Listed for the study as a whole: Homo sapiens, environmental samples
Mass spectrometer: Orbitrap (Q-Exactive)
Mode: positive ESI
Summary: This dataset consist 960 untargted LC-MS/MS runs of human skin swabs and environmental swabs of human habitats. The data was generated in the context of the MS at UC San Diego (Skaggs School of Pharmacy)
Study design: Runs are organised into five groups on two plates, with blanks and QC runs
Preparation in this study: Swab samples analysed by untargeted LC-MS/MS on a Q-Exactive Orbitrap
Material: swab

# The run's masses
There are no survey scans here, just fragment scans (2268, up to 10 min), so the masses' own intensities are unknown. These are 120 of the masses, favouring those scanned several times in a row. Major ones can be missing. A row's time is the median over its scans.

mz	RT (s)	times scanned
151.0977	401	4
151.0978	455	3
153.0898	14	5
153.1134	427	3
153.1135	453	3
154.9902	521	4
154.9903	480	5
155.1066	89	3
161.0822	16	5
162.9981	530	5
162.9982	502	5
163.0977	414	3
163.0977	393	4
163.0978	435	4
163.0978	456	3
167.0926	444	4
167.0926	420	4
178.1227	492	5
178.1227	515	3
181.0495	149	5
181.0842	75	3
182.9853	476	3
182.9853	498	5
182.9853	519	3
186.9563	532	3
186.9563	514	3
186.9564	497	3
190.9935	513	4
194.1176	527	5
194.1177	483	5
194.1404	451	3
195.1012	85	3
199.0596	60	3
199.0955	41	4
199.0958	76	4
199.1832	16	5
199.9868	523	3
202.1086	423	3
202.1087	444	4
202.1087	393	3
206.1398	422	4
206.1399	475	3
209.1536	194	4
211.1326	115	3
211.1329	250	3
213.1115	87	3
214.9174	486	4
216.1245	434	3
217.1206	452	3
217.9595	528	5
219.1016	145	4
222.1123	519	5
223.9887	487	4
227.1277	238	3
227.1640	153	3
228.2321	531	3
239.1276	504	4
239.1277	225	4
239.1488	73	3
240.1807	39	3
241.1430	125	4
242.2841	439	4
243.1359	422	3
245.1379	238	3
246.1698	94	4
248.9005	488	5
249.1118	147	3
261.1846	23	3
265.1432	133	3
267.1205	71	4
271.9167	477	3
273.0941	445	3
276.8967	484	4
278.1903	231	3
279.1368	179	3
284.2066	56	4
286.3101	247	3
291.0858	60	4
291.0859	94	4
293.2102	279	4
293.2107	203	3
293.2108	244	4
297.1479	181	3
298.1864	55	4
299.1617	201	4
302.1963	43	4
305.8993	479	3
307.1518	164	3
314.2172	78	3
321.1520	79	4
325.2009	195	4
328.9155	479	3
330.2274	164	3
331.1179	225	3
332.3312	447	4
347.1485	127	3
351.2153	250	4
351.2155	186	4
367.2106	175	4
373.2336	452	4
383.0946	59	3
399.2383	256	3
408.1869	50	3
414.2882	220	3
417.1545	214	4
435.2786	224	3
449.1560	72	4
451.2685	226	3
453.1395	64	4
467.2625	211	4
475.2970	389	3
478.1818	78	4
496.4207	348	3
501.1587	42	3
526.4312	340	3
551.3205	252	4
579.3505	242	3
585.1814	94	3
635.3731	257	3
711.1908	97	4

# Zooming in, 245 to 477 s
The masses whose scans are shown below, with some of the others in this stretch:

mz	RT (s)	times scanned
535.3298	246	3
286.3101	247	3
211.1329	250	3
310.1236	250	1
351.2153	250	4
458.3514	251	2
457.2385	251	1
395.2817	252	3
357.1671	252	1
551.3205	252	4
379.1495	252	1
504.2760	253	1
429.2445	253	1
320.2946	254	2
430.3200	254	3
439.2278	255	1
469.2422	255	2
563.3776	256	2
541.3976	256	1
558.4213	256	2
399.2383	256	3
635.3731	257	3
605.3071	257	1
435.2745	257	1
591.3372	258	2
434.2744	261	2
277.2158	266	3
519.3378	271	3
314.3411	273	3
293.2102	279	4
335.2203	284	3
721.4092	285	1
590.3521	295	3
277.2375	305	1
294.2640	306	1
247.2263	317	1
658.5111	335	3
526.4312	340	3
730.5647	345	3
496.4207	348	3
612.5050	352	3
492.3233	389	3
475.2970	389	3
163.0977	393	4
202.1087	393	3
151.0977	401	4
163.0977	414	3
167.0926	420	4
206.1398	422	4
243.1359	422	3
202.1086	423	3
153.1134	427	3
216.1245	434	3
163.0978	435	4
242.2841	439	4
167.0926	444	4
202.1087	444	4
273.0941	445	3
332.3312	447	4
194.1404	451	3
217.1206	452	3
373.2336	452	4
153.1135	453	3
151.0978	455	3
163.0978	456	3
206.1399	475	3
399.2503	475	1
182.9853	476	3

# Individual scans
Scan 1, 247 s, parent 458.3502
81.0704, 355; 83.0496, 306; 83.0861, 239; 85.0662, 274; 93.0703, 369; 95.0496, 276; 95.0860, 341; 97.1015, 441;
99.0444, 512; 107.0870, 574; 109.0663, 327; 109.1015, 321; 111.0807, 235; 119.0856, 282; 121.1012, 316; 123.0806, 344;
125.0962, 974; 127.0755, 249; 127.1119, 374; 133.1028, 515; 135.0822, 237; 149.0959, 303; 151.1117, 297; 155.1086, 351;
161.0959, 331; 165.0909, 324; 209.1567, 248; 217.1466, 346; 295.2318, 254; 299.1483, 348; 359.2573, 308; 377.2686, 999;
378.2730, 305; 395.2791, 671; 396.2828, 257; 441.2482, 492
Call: By mass alone: 127.1119 C8H15O+, 127.0755 C7H11O2+, 121.1012 C9H13+, 119.0856 C9H11+, 111.0807 C7H11O+, 109.1015 C8H13+, 99.0444 C5H7O2+, 97.1015 C7H13+, 95.0860 C7H11+, 95.0496 C6H7O+, 93.0703 C7H9+, 83.0861 C6H11+, 83.0496 C5H7O+, 81.0704 C6H9+.

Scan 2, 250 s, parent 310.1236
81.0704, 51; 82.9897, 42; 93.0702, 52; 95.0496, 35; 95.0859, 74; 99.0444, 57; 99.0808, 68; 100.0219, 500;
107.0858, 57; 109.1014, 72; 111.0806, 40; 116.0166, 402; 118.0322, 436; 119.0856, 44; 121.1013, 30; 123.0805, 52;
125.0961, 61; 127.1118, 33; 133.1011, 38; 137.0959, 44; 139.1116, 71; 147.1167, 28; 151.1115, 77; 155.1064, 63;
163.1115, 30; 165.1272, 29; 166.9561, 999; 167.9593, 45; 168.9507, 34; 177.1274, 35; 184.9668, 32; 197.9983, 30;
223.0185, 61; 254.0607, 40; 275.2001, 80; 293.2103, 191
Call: By mass alone: 109.1014 C8H13+, 107.0858 C8H11+, 99.0808 C6H11O+, 99.0444 C5H7O2+, 95.0859 C7H11+, 93.0702 C7H9+, 81.0704 C6H9+.

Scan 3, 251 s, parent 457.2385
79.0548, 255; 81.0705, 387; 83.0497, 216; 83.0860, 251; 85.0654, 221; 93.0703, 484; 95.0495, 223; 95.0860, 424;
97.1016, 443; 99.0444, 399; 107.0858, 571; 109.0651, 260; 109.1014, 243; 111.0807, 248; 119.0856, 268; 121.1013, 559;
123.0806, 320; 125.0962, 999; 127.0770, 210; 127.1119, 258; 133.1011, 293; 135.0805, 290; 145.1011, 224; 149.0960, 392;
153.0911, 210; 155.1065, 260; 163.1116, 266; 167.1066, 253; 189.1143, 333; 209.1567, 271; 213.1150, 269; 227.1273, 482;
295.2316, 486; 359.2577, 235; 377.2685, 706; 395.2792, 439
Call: By mass alone: 145.1011 C11H13+, 133.1011 C10H13+, 127.1119 C8H15O+, 121.1013 C9H13+, 119.0856 C9H11+, 111.0807 C7H11O+, 109.1014 C8H13+, 109.0651 C7H9O+, 107.0858 C8H11+, 99.0444 C5H7O2+, 97.1016 C7H13+, 95.0860 C7H11+, 95.0495 C6H7O+, 93.0703 C7H9+, 85.0654 C5H9O+, 83.0860 C6H11+, 83.0497 C5H7O+, 81.0705 C6H9+, 79.0548 C6H7+.

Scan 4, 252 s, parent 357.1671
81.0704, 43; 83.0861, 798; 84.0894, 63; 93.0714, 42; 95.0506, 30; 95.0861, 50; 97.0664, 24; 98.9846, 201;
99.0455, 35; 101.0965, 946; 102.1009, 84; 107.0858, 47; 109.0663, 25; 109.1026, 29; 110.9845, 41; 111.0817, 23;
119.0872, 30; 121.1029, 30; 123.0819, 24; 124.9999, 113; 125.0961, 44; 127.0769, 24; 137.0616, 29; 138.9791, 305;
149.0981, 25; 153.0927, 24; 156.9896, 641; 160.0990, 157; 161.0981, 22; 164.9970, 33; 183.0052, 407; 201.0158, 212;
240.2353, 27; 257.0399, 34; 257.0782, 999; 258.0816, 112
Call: C14H30O8P+; most likely C14H29O8P as [M+H]+. No structure assigned.
Peak formulas, by exact mass:
  81.0704 C6H9+
  83.0861 C6H11+
  95.0861 C7H11+
  98.9846 H4O4P+
  101.0965 C6H13O+
  107.0858 C8H11+
  110.9845 CH4O4P+
  124.9999 C2H6O4P+
  138.9791 C2H4O5P+
  156.9896 C2H6O6P+
  183.0052 C4H8O6P+
  201.0158 C4H10O7P+
  257.0782 C8H18O7P+

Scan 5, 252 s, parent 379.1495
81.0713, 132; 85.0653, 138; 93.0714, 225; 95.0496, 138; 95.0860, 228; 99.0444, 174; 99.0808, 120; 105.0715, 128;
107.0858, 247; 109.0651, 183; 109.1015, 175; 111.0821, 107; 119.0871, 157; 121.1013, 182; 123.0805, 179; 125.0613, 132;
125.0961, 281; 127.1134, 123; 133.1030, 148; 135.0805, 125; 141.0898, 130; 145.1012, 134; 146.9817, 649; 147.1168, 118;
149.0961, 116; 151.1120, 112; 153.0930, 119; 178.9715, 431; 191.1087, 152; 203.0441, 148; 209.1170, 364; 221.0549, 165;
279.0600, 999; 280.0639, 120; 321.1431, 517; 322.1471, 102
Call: Comes out with scan 4, and the two masses fit one molecule, C14H29O8P, as [M+H]+ there and [M+Na]+ here. Going by this scan only: By mass alone: 151.1120 C10H15O+, 149.0961 C10H13O+, 147.1168 C11H15+, 145.1012 C11H13+, 121.1013 C9H13+, 109.1015 C8H13+, 109.0651 C7H9O+, 107.0858 C8H11+, 99.0808 C6H11O+, 99.0444 C5H7O2+, 95.0860 C7H11+, 95.0496 C6H7O+, 85.0653 C5H9O+.

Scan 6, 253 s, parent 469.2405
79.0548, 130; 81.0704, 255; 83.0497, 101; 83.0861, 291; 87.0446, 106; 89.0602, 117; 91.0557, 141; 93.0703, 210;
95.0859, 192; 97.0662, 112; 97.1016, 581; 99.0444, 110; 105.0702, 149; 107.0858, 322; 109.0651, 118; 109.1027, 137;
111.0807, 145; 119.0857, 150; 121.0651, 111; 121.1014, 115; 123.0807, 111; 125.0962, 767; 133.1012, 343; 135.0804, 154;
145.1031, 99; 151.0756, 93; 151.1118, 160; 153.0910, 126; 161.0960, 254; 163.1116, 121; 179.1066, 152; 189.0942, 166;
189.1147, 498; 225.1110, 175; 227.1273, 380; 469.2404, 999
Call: C22H38NaO9+; most likely C22H38O9 as [M+Na]+. No structure assigned. This scan alone may not settle the call.
Peak formulas, by exact mass:
  79.0548 C6H7+
  81.0704 C6H9+
  83.0497 C5H7O+
  83.0861 C6H11+
  87.0446 C4H7O2+
  89.0602 C4H9O2+
  93.0703 C7H9+
  95.0859 C7H11+
  97.1016 C7H13+
  99.0444 C5H7O2+
  105.0702 C8H9+
  107.0858 C8H11+
  109.0651 C7H9O+
  111.0807 C7H11O+
  119.0857 C9H11+
  121.0651 C8H9O+
  121.1014 C9H13+
  133.1012 C10H13+
  151.0756 C9H11O2+
  151.1118 C10H15O+
  153.0910 C9H13O2+
  161.0960 C11H13O+
  163.1116 C11H15O+
  179.1066 C11H15O2+
  227.1273 C12H19O4+
  469.2404 C22H38NaO9+ (precursor)

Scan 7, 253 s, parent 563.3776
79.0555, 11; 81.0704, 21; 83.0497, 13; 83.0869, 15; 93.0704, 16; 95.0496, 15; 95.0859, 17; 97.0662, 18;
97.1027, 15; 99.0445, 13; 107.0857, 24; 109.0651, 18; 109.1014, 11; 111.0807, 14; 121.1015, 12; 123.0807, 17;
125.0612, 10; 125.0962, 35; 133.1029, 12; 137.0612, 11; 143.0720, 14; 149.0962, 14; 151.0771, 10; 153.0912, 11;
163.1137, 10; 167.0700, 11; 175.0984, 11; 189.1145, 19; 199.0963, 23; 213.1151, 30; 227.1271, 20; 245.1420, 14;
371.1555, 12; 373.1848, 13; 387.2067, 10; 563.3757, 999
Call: Tentatively PPG (9), CC(O)COC(C)COC(C)COC(C)COC(C)COC(C)COC(C)COC(C)COC(C)CO (C27H56O10, [M+Na]+). Class: Organooxygen compounds. This ion alone may not settle the call.
Peak formulas, by exact mass:
  81.0704 C6H9+
  83.0497 C5H7O+
  93.0704 C7H9+
  95.0496 C6H7O+
  95.0859 C7H11+
  99.0445 C5H7O2+
  107.0857 C8H11+
  109.0651 C7H9O+
  109.1014 C8H13+
  111.0807 C7H11O+
  121.1015 C9H13+
  149.0962 C10H13O+
  153.0912 C9H13O2+
  167.0700 C9H11O3+
  199.0963 C10H15O4+
  227.1271 C12H19O4+
  563.3757 C27H56NaO10+ (precursor)

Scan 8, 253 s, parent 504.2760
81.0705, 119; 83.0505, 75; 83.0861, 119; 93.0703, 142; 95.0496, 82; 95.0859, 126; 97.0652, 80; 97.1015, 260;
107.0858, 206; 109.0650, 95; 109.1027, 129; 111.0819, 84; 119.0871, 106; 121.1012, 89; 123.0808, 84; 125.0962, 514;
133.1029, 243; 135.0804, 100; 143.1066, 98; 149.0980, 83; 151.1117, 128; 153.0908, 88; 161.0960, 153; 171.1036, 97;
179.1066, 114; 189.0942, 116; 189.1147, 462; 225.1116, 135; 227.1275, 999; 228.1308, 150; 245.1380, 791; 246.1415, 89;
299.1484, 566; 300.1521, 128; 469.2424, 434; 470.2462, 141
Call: By mass alone: 151.1117 C10H15O+, 121.1012 C9H13+, 109.0650 C7H9O+, 107.0858 C8H11+, 97.1015 C7H13+, 97.0652 C6H9O+, 95.0859 C7H11+, 95.0496 C6H7O+, 93.0703 C7H9+, 83.0861 C6H11+, 81.0705 C6H9+.

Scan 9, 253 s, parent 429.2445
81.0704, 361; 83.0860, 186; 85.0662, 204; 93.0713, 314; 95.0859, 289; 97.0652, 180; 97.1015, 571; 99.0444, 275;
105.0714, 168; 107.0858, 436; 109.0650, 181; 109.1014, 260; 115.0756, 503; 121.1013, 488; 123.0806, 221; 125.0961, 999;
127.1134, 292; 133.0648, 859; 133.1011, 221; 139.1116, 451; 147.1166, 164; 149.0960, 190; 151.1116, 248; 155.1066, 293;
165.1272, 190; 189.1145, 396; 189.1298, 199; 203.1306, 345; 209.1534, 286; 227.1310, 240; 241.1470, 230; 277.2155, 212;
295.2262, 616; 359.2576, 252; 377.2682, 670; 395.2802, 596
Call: By mass alone: 147.1166 C11H15+, 133.1011 C10H13+, 121.1013 C9H13+, 115.0756 C6H11O2+, 109.1014 C8H13+, 109.0650 C7H9O+, 107.0858 C8H11+, 99.0444 C5H7O2+, 97.1015 C7H13+, 97.0652 C6H9O+, 95.0859 C7H11+, 83.0860 C6H11+, 81.0704 C6H9+.

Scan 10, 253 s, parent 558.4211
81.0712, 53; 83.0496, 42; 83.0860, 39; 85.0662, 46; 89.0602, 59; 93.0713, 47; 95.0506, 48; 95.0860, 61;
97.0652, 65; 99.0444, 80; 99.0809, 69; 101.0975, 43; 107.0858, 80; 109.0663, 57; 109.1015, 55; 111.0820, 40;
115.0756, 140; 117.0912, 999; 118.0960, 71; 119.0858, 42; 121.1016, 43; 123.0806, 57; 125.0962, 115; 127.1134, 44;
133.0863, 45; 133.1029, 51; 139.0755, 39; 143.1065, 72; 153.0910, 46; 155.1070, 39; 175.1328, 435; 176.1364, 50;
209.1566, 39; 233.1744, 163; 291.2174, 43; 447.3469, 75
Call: Comes out with scan 7, and together they fit one molecule, C27H56O10, as [M+Na]+ there and [M+NH4]+ here. Likely PPG (9), CC(O)COC(C)COC(C)COC(C)COC(C)COC(C)COC(C)COC(C)COC(C)CO (C27H56O10, [M+NH4]+).
Candidates for C27H56O10 [M+NH4]+, with the chance of each:
  PPG (9), CC(O)COC(C)COC(C)COC(C)COC(C)COC(C)COC(C)COC(C)COC(C)CO: 0.82
  something else: 0.18
Peak formulas, by exact mass:
  83.0496 C5H7O+
  89.0602 C4H9O2+ from *COC(C)CO
  95.0860 C7H11+
  97.0652 C6H9O+
  99.0444 C5H7O2+
  99.0809 C6H11O+
  107.0858 C8H11+
  109.1015 C8H13+
  115.0756 C6H11O2+
  117.0912 C6H13O2+
  119.0858 C9H11+
  121.1016 C9H13+
  133.0863 C6H13O3+
  143.1065 C8H15O2+
  153.0910 C9H13O2+
  175.1328 C9H19O3+
  233.1744 C12H25O4+
  291.2174 C15H31O5+

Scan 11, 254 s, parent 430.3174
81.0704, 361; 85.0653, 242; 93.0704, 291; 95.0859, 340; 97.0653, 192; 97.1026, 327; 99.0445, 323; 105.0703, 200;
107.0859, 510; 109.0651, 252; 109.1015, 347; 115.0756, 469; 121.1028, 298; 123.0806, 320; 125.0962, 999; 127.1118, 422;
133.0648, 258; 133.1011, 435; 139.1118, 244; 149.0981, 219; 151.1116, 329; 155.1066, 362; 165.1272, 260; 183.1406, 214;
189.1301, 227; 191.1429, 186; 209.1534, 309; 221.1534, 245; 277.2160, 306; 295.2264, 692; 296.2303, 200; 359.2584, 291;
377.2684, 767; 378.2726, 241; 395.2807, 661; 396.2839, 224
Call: C23H44NO6+; most likely C23H40O6 as [M+NH4]+. No structure assigned. This scan alone may not settle the call.
Peak formulas, by exact mass:
  81.0704 C6H9+
  85.0653 C5H9O+
  93.0704 C7H9+
  95.0859 C7H11+
  97.0653 C6H9O+
  99.0445 C5H7O2+
  105.0703 C8H9+
  107.0859 C8H11+
  109.0651 C7H9O+
  109.1015 C8H13+
  115.0756 C6H11O2+
  127.1118 C8H15O+
  133.0648 C9H9O+
  133.1011 C10H13+
  139.1118 C9H15O+
  151.1116 C10H15O+
  155.1066 C9H15O2+
  165.1272 C11H17O+
  191.1429 C13H19O+
  209.1534 C13H21O2+
  221.1534 C14H21O2+
  295.2264 C18H31O3+
  359.2584 C23H35O3+
  377.2684 C23H37O4+
  395.2807 C23H39O5+

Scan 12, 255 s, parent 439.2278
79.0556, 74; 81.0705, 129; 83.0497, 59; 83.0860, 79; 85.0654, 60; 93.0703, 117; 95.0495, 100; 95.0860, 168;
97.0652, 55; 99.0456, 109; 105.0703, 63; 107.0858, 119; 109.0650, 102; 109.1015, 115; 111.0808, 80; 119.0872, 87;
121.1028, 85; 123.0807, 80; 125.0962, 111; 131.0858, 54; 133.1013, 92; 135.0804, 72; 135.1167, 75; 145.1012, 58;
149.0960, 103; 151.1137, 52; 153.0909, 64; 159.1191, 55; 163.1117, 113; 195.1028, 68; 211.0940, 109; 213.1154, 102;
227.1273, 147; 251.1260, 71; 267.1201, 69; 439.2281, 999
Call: C21H36NaO8+; most likely C21H36O8 as [M+Na]+. No structure assigned. This scan alone may not settle the call.
Peak formulas, by exact mass:
  81.0705 C6H9+
  83.0497 C5H7O+
  83.0860 C6H11+
  85.0654 C5H9O+
  93.0703 C7H9+
  95.0495 C6H7O+
  95.0860 C7H11+
  97.0652 C6H9O+
  105.0703 C8H9+
  107.0858 C8H11+
  109.0650 C7H9O+
  109.1015 C8H13+
  111.0808 C7H11O+
  131.0858 C10H11+
  133.1013 C10H13+
  135.1167 C10H15+
  145.1012 C11H13+
  149.0960 C10H13O+
  153.0909 C9H13O2+
  163.1117 C11H15O+
  211.0940 C9H16NaO4+
  227.1273 C12H19O4+
  251.1260 C12H20NaO4+
  267.1201 C12H20NaO5+
  439.2281 C21H36NaO8+ (precursor)

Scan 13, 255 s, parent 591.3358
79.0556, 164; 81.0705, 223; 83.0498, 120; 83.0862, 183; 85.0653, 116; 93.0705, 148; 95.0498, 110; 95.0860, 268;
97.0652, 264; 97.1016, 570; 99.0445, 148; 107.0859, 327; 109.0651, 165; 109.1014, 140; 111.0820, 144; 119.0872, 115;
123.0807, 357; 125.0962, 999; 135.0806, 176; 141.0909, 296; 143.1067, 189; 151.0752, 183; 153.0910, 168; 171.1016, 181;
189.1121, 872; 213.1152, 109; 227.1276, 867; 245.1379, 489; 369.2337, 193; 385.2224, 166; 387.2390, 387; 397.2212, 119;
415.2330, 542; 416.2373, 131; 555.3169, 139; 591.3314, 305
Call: Ranked ion formulas (unconfirmed): C29H51O12+, score 0.58. The first would be C29H50O12 as [M+H]+. Assuming C29H51O12+: fragments: 555.3169 C29H47O10+, 415.2330 C21H35O8+, 397.2212 C21H33O7+, 387.2390 C20H35O7+, 385.2224 C20H33O7+, 245.1379 C12H21O5+, 227.1276 C12H19O4+, 189.1121 C9H17O4+, 171.1016 C9H15O3+, 153.0910 C9H13O2+, 151.0752 C9H11O2+, 143.1067 C8H15O2+, 141.0909 C8H13O2+, 109.1014 C8H13+, 109.0651 C7H9O+, 107.0859 C8H11+, 99.0445 C5H7O2+, 97.1016 C7H13+, 97.0652 C6H9O+, 95.0860 C7H11+, 95.0498 C6H7O+, 93.0705 C7H9+, 85.0653 C5H9O+, 83.0862 C6H11+, 83.0498 C5H7O+, 81.0705 C6H9+. Losses from the precursor: 2 H2O to 555.3169.

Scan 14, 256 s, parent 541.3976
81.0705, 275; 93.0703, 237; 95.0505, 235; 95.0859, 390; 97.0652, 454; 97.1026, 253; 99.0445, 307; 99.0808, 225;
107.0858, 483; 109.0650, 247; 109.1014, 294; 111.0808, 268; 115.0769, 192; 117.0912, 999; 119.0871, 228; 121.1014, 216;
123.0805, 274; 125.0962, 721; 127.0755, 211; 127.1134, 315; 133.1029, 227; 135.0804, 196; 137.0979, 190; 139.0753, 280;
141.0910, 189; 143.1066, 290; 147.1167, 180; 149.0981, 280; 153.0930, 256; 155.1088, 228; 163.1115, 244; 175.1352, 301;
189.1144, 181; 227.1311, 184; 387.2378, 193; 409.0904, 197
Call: Elutes with scan 7, and together they fit one molecule, C27H56O10, as [M+Na]+ there and [M+H]+ here. From this scan alone: Ranked ion formulas (unconfirmed): C33H53N2O4+, score 0.12. By mass alone: 147.1167 C11H15+, 141.0910 C8H13O2+, 127.0755 C7H11O2+, 121.1014 C9H13+, 117.0912 C6H13O2+, 111.0808 C7H11O+, 109.1014 C8H13+, 109.0650 C7H9O+, 107.0858 C8H11+, 99.0808 C6H11O+, 99.0445 C5H7O2+, 97.0652 C6H9O+, 95.0859 C7H11+, 93.0703 C7H9+, 81.0705 C6H9+.

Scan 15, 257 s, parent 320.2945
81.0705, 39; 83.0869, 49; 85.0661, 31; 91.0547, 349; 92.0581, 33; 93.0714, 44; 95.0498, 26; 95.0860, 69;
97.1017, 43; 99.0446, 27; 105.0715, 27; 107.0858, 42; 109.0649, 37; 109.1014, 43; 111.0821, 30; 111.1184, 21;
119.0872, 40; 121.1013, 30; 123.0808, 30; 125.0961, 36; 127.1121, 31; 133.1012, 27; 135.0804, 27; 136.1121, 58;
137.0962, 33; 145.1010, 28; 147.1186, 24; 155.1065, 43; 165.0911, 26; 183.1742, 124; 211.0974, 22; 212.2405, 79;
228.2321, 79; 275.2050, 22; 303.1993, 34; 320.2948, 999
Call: Best ion formula, uncertain: C21H38NO+.
Candidates for C21H37NO [M+H]+, with the chance of each:
  Funtumidine, CC(O)C1CCC2C3CCC4CC(N)CCC4(C)C3CCC12C: 0.10
  2-azatricyclo[11.7.1.13,11]docosan-12-one, O=C1C2CCCCCCCC(C2)NC2CCCCCCCC1C2: 0.04
  N-propan-2-yloctadeca-9,12,15-trienamide, CCC=CCC=CCC=CCCCCCCCC(=O)NC(C)C: 0.04
  something else: 0.82
Peak formulas, by exact mass:
  81.0705 C6H9+
  91.0547 C7H7+
  95.0498 C6H7O+
  95.0860 C7H11+
  97.1017 C7H13+
  107.0858 C8H11+
  109.0649 C7H9O+
  109.1014 C8H13+
  121.1013 C9H13+
  127.1121 C8H15O+
  133.1012 C10H13+
  136.1121 C9H14N+
  137.0962 C9H13O+
  145.1010 C11H13+
  183.1742 C12H23O+
  228.2321 C14H30NO+
  320.2948 C21H38NO+ (precursor)

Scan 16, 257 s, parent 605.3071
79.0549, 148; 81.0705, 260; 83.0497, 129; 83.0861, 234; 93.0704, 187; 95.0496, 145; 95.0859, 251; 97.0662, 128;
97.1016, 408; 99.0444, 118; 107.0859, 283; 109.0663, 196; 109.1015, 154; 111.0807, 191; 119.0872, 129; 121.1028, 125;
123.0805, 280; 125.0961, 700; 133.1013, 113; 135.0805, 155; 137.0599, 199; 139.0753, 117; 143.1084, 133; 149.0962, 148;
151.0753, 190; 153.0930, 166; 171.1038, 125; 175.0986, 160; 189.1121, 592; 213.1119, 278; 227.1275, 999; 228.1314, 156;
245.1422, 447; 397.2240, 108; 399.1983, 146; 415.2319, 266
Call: Best ion formula, uncertain: C29H47O13+. The selected precursor is its M+2 isotope peak.

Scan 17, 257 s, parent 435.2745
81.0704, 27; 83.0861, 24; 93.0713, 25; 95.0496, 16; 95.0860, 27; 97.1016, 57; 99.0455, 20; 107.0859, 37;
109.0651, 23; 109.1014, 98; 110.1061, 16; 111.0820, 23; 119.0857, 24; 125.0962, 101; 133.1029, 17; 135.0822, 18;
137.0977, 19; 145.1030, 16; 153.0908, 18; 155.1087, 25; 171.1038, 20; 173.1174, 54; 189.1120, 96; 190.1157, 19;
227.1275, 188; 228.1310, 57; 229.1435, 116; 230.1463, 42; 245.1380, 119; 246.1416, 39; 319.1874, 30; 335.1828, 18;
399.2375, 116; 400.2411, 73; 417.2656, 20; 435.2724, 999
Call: Elutes with scan 11, and together they fit one molecule, C23H40O6, as [M+NH4]+ there and [M+Na]+ here. From this scan alone: Best ion formula, uncertain: C25H39O6+. This spectrum alone may not be enough to confirm it.
Peak formulas, by exact mass:
  81.0704 C6H9+
  83.0861 C6H11+
  95.0496 C6H7O+
  95.0860 C7H11+
  97.1016 C7H13+
  107.0859 C8H11+
  109.0651 C7H9O+
  109.1014 C8H13+
  119.0857 C9H11+
  153.0908 C9H13O2+
  173.1174 C9H17O3+
  189.1120 C9H17O4+
  227.1275 C12H19O4+
  229.1435 C12H21O4+
  245.1380 C12H21O5+
  417.2656 C25H37O5+
  435.2724 C25H39O6+ (precursor)

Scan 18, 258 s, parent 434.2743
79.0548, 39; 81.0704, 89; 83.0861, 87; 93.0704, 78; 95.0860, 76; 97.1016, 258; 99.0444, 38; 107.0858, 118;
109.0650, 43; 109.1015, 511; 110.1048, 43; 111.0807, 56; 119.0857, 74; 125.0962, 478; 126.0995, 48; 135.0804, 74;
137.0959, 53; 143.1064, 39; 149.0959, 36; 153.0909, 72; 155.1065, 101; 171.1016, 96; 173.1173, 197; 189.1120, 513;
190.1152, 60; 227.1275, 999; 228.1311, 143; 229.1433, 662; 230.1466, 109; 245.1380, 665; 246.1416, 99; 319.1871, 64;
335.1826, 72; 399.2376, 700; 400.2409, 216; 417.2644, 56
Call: C21H40NO8+; most likely C21H36O8 as [M+NH4]+. No structure assigned.
Peak formulas, by exact mass:
  81.0704 C6H9+
  83.0861 C6H11+
  93.0704 C7H9+
  95.0860 C7H11+
  97.1016 C7H13+
  107.0858 C8H11+
  109.0650 C7H9O+
  109.1015 C8H13+
  111.0807 C7H11O+
  119.0857 C9H11+
  137.0959 C9H13O+
  153.0909 C9H13O2+
  155.1065 C9H15O2+
  171.1016 C9H15O3+
  173.1173 C9H17O3+
  189.1120 C9H17O4+
  227.1275 C12H19O4+
  229.1433 C12H21O4+
  245.1380 C12H21O5+
  399.2376 C21H35O7+

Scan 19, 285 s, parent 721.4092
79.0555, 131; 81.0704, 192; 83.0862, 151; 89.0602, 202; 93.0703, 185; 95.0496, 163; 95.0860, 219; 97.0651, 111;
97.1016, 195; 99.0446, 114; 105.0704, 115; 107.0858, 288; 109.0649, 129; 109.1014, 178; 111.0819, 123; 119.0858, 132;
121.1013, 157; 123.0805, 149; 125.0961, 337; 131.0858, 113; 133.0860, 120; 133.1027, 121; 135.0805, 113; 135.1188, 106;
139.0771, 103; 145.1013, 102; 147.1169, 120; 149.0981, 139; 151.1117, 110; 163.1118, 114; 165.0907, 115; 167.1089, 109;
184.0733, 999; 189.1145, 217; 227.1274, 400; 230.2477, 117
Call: By mass alone: 163.1118 C11H15O+, 151.1117 C10H15O+, 147.1169 C11H15+, 145.1013 C11H13+, 133.0860 C6H13O3+, 131.0858 C10H11+, 121.1013 C9H13+, 119.0858 C9H11+, 109.1014 C8H13+, 109.0649 C7H9O+, 107.0858 C8H11+, 105.0704 C8H9+, 99.0446 C5H7O2+, 97.1016 C7H13+, 97.0651 C6H9O+, 95.0860 C7H11+, 95.0496 C6H7O+, 93.0703 C7H9+, 89.0602 C4H9O2+, 83.0862 C6H11+, 81.0704 C6H9+. Often a marker: 89.0602 (polyethylene glycol unit); isomers are possible.

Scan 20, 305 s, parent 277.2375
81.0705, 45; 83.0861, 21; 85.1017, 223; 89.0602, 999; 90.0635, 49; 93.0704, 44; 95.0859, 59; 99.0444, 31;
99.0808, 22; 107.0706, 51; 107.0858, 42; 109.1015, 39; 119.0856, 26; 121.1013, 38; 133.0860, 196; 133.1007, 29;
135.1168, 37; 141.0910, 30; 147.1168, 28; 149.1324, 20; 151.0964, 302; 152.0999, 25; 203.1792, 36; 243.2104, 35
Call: Tentatively 2-[2-(2-nonoxyethoxy)ethoxy]ethanol, CCCCCCCCCOCCOCCOCCO (C15H32O4, [M+H]+).
Candidates for C15H32O4 [M+H]+, with the chance of each:
  2-[2-(2-nonoxyethoxy)ethoxy]ethanol, CCCCCCCCCOCCOCCOCCO: 0.63
  something else: 0.37
Peak formulas, by exact mass:
  81.0705 C6H9+
  85.1017 C6H13+
  93.0704 C7H9+
  95.0859 C7H11+
  107.0706 C4H11O3+
  107.0858 C8H11+
  151.0964 C6H15O4+

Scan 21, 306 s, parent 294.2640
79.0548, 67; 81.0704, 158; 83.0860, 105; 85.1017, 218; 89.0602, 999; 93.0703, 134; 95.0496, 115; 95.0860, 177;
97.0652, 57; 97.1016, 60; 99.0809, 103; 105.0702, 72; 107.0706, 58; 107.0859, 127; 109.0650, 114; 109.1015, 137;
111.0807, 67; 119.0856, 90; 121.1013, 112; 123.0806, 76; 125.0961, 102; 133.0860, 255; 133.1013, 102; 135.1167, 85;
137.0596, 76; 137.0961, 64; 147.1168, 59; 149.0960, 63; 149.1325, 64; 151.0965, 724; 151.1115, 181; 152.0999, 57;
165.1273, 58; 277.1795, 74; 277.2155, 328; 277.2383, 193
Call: Elutes with scan 20, and together they fit one molecule, C15H32O4, as [M+H]+ there and [M+NH4]+ here. Tentatively 2-[2-(2-nonoxyethoxy)ethoxy]ethanol, CCCCCCCCCOCCOCCOCCO or a related isomer (C15H32O4, [M+NH4]+).
Candidates for C15H32O4 [M+NH4]+, with the chance of each:
  2-[2-(2-nonoxyethoxy)ethoxy]ethanol, CCCCCCCCCOCCOCCOCCO: 0.22
  2-[2-(2-nonan-2-yloxyethoxy)ethoxy]ethanol, CCCCCCCC(C)OCCOCCOCCO: 0.03
  something else: 0.75
Peak formulas, by exact mass:
  79.0548 C6H7+
  81.0704 C6H9+
  83.0860 C6H11+
  85.1017 C6H13+
  93.0703 C7H9+
  95.0496 C6H7O+
  95.0860 C7H11+
  97.0652 C6H9O+
  97.1016 C7H13+
  99.0809 C6H11O+
  105.0702 C8H9+
  107.0706 C4H11O3+
  107.0859 C8H11+
  109.0650 C7H9O+
  109.1015 C8H13+
  111.0807 C7H11O+
  119.0856 C9H11+
  121.1013 C9H13+
  133.1013 C10H13+
  135.1167 C10H15+
  137.0961 C9H13O+
  147.1168 C11H15+
  149.1325 C11H17+
  151.0965 C6H15O4+
  151.1115 C10H15O+
  277.2383 C15H33O4+

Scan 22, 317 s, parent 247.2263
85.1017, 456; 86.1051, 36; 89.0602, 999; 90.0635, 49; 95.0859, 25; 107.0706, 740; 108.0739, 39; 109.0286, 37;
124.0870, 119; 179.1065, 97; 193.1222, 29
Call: Tentatively 2-(2-decoxyethoxy)ethanol, CCCCCCCCCCOCCOCCO or a related isomer (C14H30O3, [M+H]+). Class: Organooxygen compounds.
Peak formulas, by exact mass:
  85.1017 C6H13+
  107.0706 C4H11O3+

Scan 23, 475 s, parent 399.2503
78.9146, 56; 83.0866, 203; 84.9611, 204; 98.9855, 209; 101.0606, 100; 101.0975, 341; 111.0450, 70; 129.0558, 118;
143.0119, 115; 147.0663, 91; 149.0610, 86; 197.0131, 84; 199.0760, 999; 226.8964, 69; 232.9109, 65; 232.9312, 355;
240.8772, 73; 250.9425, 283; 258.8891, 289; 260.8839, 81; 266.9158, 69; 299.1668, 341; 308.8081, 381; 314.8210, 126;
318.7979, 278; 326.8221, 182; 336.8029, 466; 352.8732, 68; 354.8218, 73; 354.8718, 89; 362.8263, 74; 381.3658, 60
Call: Best ion formula, uncertain: C18H40O7P+. Some main peaks are unassigned, so the spectrum may be mixed.

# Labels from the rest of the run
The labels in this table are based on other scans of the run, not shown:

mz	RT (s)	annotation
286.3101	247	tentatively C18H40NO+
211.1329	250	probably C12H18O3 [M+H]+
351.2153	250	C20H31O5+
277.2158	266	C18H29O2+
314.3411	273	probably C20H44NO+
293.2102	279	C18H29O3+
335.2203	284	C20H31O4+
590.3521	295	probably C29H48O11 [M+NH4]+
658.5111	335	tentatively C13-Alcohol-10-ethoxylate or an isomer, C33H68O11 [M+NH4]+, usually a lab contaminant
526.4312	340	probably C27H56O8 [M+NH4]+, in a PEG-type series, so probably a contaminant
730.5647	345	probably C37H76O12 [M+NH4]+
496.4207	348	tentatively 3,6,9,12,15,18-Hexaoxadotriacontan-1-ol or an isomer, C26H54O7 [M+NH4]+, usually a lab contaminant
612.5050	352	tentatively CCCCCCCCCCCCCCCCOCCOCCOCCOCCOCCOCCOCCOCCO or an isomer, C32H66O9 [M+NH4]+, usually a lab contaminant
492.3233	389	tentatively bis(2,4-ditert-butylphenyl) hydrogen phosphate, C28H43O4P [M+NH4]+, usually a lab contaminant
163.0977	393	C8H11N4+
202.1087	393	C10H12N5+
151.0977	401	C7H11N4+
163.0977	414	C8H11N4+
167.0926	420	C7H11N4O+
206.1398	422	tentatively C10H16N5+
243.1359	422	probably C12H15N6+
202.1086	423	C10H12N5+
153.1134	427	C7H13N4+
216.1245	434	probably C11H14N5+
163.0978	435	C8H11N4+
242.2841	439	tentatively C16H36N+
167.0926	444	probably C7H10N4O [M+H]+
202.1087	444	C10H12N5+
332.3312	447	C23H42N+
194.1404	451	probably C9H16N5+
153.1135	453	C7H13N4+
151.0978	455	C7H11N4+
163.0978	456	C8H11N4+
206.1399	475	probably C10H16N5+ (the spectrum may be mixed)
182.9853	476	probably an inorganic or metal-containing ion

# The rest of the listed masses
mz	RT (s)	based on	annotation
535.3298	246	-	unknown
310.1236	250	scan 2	unknown
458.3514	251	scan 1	unknown
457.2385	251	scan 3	unknown
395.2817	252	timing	probably [M+H-H2O]+ of the molecule that gives 430.3200 (C23H40O6)
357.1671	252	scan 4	probably C14H29O8P [M+H]+
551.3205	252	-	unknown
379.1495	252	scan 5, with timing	probably [M+Na]+ of the molecule that gives 357.1671 (C14H29O8P)
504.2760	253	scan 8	unknown
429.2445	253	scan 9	unknown
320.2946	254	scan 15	tentatively C21H38NO+
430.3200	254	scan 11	probably C23H40O6 [M+NH4]+
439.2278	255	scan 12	probably C21H36O8 [M+Na]+
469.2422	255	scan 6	probably C22H38O9 [M+Na]+
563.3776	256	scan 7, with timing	probably [M+Na]+ of the molecule that gives 558.4213 (likely PPG (9)), usually a lab contaminant
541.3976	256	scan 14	unknown
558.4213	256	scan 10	likely PPG (9), C27H56O10 [M+NH4]+, usually a lab contaminant
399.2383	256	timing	probably [M+H-H2O]+ of the molecule that gives 434.2744 (C21H36O8)
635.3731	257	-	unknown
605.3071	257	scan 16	perhaps an isotope peak of C29H47O13+
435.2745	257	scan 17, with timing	tentatively C25H39O6+, though it may just be [M+Na]+ of the molecule that gives 430.3200 (C23H40O6)
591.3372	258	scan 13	unknown
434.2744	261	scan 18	probably C21H36O8 [M+NH4]+
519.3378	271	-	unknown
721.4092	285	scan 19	unknown
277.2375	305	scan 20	tentatively 2-[2-(2-nonoxyethoxy)ethoxy]ethanol, C15H32O4 [M+H]+, usually a lab contaminant
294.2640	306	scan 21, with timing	probably [M+NH4]+ of the molecule that gives 277.2375 (tentatively 2-[2-(2-nonoxyethoxy)ethoxy]ethanol), usually a lab contaminant
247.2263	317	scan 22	tentatively 2-(2-decoxyethoxy)ethanol or an isomer, C14H30O3 [M+H]+, usually a lab contaminant
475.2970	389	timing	probably [M+H]+ of the molecule that gives 492.3233 (C28H43O4P), usually a lab contaminant
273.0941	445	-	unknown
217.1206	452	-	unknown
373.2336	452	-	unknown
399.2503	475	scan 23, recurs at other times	tentatively C18H40O7P+ (the spectrum may be mixed) (perhaps background, or a peak's tail)

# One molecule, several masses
- At 252 s, 2 masses probably come from one molecule, C14H29O8P: 357.1671 [M+H]+ and 379.1495 [M+Na]+.
- At 254 s, 2 masses probably come from one molecule, C23H40O6: 430.3200 [M+NH4]+ and 395.2817 [M+H-H2O]+.
- At 256 s, 2 masses probably come from one molecule, likely PPG (9) (C27H56O10), usually a lab contaminant: 558.4213 [M+NH4]+ and 563.3776 [M+Na]+.
- At 261 s, 2 masses probably come from one molecule, C21H36O8: 434.2744 [M+NH4]+ and 399.2383 [M+H-H2O]+.
- At 305 s, 2 masses probably come from one molecule, tentatively 2-[2-(2-nonoxyethoxy)ethoxy]ethanol (C15H32O4), usually a lab contaminant: 277.2375 [M+H]+ and 294.2640 [M+NH4]+.
- At 389 s, 2 masses probably come from one molecule, tentatively bis(2,4-ditert-butylphenyl) hydrogen phosphate (C28H43O4P), usually a lab contaminant: 492.3233 [M+NH4]+ and 475.2970 [M+H]+.